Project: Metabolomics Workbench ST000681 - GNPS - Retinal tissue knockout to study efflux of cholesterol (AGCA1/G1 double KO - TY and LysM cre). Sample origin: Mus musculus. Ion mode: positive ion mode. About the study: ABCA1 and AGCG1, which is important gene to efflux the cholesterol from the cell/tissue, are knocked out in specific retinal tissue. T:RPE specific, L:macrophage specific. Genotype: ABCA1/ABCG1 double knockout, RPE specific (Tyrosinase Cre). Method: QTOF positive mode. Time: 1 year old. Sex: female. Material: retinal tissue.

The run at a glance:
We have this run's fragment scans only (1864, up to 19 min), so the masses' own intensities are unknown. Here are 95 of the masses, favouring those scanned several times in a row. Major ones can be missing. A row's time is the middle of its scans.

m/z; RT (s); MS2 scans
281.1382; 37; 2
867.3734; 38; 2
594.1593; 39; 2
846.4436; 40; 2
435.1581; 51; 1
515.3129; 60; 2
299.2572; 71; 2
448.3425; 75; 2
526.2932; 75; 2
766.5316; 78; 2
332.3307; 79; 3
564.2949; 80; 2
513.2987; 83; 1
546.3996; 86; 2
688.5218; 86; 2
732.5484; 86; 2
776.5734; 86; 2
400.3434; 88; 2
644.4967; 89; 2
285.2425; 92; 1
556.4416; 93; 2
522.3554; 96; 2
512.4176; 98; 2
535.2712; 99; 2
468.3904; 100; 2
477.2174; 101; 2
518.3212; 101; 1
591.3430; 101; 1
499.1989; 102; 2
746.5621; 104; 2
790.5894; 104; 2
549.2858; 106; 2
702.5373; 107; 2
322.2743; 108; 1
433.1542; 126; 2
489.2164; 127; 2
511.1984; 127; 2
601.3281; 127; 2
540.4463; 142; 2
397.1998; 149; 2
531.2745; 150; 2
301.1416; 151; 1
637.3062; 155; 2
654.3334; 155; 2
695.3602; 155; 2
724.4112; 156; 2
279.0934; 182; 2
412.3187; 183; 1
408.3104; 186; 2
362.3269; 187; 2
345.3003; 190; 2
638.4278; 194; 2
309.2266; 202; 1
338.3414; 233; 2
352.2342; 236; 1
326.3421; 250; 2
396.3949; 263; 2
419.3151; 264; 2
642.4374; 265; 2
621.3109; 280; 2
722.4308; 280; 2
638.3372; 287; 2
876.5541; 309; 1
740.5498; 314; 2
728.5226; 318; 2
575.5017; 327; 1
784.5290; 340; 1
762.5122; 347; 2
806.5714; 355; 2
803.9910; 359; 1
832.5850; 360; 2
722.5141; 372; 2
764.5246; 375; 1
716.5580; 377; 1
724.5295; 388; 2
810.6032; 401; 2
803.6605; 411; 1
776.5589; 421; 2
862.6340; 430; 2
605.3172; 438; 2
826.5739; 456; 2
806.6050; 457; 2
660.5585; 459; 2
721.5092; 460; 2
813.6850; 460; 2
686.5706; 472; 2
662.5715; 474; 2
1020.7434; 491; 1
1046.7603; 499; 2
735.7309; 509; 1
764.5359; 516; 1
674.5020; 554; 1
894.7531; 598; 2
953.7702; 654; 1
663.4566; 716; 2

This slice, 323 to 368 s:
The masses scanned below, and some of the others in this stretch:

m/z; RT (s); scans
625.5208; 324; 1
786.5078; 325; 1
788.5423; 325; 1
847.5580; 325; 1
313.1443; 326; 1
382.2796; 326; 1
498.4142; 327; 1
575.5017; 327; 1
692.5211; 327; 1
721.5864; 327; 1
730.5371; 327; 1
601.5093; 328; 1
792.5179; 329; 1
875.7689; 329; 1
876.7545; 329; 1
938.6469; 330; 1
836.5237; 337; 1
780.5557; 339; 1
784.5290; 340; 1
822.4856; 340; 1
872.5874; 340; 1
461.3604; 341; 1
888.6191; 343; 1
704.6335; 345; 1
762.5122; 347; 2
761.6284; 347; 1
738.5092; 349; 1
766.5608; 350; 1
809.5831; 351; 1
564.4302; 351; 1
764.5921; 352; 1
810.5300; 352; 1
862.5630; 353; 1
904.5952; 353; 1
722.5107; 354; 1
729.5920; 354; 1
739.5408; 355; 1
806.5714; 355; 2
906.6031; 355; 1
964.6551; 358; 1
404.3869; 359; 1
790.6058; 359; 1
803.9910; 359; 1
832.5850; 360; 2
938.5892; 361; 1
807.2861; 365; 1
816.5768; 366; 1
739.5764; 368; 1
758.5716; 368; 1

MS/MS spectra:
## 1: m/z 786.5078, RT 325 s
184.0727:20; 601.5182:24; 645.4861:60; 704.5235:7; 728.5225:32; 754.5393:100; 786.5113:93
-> Formula only (level 4): ion C45H73NO8P+; adduct uncertain.
Peaks: 786.5113 = C45H73NO8P+ (precursor) | 704.5235 = C45H70NO5+ (H3O3P lost) | 645.4861 = C43H65O4+ | 601.5182 = C39H69O4+ | 184.0727 = C5H15NO4P+

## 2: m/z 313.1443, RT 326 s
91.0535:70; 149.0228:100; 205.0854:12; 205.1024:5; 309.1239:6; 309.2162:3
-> Composition C19H21O4+; not identified further. Likely class: Benzene and substituted derivatives.
Peaks: 205.0854 = C12H13O3+ | 149.0228 = C8H5O3+ | 91.0535 = C7H7+

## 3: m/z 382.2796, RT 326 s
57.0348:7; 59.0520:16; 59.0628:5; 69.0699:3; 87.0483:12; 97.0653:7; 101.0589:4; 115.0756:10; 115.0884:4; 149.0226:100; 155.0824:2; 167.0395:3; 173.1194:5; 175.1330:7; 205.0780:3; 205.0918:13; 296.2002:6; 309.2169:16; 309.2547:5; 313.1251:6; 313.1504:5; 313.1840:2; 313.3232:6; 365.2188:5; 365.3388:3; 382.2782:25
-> Small ions: 115.0756 C6H11O2+, 97.0653 C6H9O+.

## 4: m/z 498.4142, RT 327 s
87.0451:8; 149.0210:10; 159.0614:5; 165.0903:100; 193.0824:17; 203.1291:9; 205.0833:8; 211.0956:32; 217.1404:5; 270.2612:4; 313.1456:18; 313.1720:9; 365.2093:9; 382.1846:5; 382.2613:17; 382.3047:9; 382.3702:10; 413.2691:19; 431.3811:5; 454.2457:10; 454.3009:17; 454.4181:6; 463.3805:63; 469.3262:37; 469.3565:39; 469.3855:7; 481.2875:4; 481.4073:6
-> Best ion formula, uncertain: C29H56NO5+. A better scan would help confirm this.

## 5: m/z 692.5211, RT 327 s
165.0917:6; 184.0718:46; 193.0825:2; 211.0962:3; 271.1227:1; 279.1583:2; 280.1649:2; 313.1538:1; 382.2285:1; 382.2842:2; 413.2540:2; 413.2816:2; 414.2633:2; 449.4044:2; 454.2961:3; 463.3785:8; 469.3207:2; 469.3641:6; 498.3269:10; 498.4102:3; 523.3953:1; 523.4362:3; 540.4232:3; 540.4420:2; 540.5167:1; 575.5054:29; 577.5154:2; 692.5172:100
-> Lipid: PC 29:0 (C37H74NO8P, [M+H]+).
Peaks: 692.5172 = C37H75NO8P+ (precursor) | 540.4420 = C35H58NO3+ | 523.4362 = C32H59O5+ | 469.3641 = C24H54O6P+ | 414.2633 = C18H41NO7P+ | 279.1583 = C16H23O4+ | 211.0962 = C11H15O4+ | 165.0917 = C10H13O2+

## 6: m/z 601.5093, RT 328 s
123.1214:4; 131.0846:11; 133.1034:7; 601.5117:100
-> Best ion formula, uncertain: C41H65N2O+.
Candidates for C41H64N2O [M+H]+, with the chance of each: Cc1ccc(C2=CCC3(C)C(CCC4(C)C3CCC3C5C(C(C)C)CCC5(C(=O)NCCN(C)C)CCC34C)C2(C)C)cc1 0.43 | none of these 0.57
Peaks: 601.5117 = C41H65N2O+ (precursor) | 131.0846 = C10H11+

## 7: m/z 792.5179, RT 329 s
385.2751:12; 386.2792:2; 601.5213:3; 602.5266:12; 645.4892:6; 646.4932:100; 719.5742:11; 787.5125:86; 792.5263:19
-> Tentatively the lipid PS O-38:7 (C44H74NO9P, [M+H]+).
Peaks: 646.4932 = C39H69NO4P+ | 645.4892 = C43H65O4+ | 385.2751 = C25H37O3+

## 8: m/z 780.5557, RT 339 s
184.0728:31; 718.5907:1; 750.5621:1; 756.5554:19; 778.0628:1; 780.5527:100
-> Lipid: PC 36:5 (C44H78NO8P, [M+H]+).
Peaks: 780.5527 = C44H79NO8P+ (precursor) | 184.0728 = C5H15NO4P+

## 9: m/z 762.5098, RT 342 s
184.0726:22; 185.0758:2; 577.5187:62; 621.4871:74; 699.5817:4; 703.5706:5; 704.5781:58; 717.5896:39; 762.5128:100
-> Formula only (level 4): ion C43H73NO8P+; adduct uncertain.
Peaks: 762.5128 = C43H73NO8P+ (precursor) | 621.4871 = C41H65O4+ | 577.5187 = C37H69O4+ | 184.0726 = C5H15NO4P+

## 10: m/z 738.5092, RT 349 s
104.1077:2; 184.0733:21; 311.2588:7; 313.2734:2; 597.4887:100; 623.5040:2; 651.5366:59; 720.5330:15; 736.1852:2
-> Composition C41H73NO8P+; not identified further.
Peaks: 597.4887 = C39H65O4+ | 311.2588 = C19H35O3+ | 184.0733 = C5H15NO4P+

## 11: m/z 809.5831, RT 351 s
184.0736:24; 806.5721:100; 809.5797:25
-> Best ion formula, uncertain: C45H82N2O8P+. Some main peaks are unassigned, so the spectrum may be mixed.

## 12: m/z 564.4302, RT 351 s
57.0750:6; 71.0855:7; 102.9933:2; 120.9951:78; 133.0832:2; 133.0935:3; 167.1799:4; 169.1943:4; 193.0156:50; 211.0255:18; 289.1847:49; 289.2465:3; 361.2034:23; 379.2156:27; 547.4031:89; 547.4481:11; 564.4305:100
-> Composition C30H62NO6S+; not identified further. Likely class: Carboxylic acids and derivatives.
Peaks: 564.4305 = C30H62NO6S+ (precursor) | 547.4031 = C30H59O6S+ (NH3 lost) | 379.2156 = C18H35O6S+ | 289.1847 = C18H27NS+• | 169.1943 = C12H25+ | 167.1799 = C12H23+ | 120.9951 = C3H5O3S+ | 71.0855 = C5H11+

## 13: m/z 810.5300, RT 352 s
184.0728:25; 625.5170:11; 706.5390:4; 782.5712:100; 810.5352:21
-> Best ion formula, uncertain: C44H77NO10P+. Some main peaks are unassigned, so the spectrum may be mixed.

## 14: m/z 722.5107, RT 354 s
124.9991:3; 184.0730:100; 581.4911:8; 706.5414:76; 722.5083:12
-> Best ion formula, uncertain: C41H73NO7P+. Likely class: Glycerophospholipids.
Peaks: 722.5083 = C41H73NO7P+ (precursor) | 581.4911 = C39H65O3+ | 184.0730 = C5H15NO4P+

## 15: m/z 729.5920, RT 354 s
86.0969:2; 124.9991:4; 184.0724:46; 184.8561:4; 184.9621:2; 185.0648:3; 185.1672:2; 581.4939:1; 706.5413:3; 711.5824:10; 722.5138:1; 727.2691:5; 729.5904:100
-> sphingomyelin; SM 36:2;O2; C41H81N2O6P; [M+H]+.
Peaks: 729.5904 = C41H82N2O6P+ (precursor) | 711.5824 = C41H80N2O5P+ (H2O lost) | 184.0724 = C5H15NO4P+ | 124.9991 = C2H6O4P+

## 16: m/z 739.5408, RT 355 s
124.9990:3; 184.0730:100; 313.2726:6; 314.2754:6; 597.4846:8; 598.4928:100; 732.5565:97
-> Tentatively the lipid SM 36:5;O3 (C41H75N2O7P, [M+H]+).
Peaks: 598.4928 = C35H69NO4P+ | 313.2726 = C19H37O3+ | 184.0730 = C5H15NO4P+

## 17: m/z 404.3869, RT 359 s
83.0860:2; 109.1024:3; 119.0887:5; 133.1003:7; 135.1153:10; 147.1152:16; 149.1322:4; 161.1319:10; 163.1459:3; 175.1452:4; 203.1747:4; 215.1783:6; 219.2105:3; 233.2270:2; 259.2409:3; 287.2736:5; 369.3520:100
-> Composition C27H50NO+; not identified further. Likely class: Steroids and steroid derivatives.
Peaks: 369.3520 = C27H45+ (H2O + NH3 lost) | 287.2736 = C21H35+ | 215.1783 = C16H23+ | 161.1319 = C12H17+ | 149.1322 = C11H17+ | 133.1003 = C10H13+

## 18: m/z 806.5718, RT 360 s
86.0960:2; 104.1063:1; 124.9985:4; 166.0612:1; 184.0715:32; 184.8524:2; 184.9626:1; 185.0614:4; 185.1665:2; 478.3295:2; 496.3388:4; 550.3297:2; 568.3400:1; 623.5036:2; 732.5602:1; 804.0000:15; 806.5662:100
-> [M+H]+ of PC 38:6, C46H80NO8P (rule-based lipid annotation).
Peaks: 806.5662 = C46H81NO8P+ (precursor) | 568.3400 = C30H51NO7P+ | 550.3297 = C30H49NO6P+ | 496.3388 = C24H51NO7P+ | 478.3295 = C24H49NO6P+ | 86.0960 = C5H12N+

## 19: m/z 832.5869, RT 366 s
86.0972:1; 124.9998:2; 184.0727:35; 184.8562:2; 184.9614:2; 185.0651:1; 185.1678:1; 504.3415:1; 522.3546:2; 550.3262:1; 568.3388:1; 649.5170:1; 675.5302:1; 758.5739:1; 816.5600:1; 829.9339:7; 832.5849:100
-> Lipid: PC 40:7 (C48H82NO8P, [M+H]+).
Peaks: 832.5849 = C48H83NO8P+ (precursor) | 184.0727 = C5H15NO4P+ | 124.9998 = C2H6O4P+

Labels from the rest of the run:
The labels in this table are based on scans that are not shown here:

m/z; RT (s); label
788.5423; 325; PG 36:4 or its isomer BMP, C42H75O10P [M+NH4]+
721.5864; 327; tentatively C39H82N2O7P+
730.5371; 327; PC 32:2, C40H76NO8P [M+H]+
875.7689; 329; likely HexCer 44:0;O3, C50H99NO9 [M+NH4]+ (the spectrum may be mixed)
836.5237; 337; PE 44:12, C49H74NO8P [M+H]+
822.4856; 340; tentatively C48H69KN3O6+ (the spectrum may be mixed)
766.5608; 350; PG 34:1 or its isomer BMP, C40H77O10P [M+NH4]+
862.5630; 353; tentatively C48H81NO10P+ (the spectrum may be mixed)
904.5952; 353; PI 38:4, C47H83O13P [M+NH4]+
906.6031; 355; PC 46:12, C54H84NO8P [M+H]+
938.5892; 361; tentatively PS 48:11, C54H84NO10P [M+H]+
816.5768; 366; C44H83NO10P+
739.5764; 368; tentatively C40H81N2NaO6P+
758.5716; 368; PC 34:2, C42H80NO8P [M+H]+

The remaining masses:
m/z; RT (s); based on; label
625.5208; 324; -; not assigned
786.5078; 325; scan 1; C45H73NO8P+
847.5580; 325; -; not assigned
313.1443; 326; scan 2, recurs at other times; C19H21O4+ (perhaps background, or a peak's tail)
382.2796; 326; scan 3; not assigned
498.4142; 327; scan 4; tentatively C29H56NO5+
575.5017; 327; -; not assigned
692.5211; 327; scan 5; PC 29:0, C37H74NO8P [M+H]+
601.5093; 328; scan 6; tentatively C41H65N2O+
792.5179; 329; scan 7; tentatively PS O-38:7, C44H74NO9P [M+H]+
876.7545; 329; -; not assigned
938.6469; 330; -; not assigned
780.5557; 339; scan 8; PC 36:5, C44H78NO8P [M+H]+
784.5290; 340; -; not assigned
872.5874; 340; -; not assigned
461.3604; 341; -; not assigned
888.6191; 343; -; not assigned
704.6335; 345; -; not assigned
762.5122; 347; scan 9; C43H73NO8P+
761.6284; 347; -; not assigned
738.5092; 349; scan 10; C41H73NO8P+
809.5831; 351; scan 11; tentatively C45H82N2O8P+ (the spectrum may be mixed)
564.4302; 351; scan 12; C30H62NO6S+
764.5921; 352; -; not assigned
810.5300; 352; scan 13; tentatively C44H77NO10P+ (the spectrum may be mixed)
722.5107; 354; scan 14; tentatively C41H73NO7P+
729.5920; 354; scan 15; SM 36:2;O2, C41H81N2O6P [M+H]+
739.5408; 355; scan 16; tentatively SM 36:5;O3, C41H75N2O7P [M+H]+
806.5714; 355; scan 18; PC 38:6, C46H80NO8P [M+H]+
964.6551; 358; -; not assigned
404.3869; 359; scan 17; C27H50NO+
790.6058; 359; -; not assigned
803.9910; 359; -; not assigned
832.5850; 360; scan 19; PC 40:7, C48H82NO8P [M+H]+
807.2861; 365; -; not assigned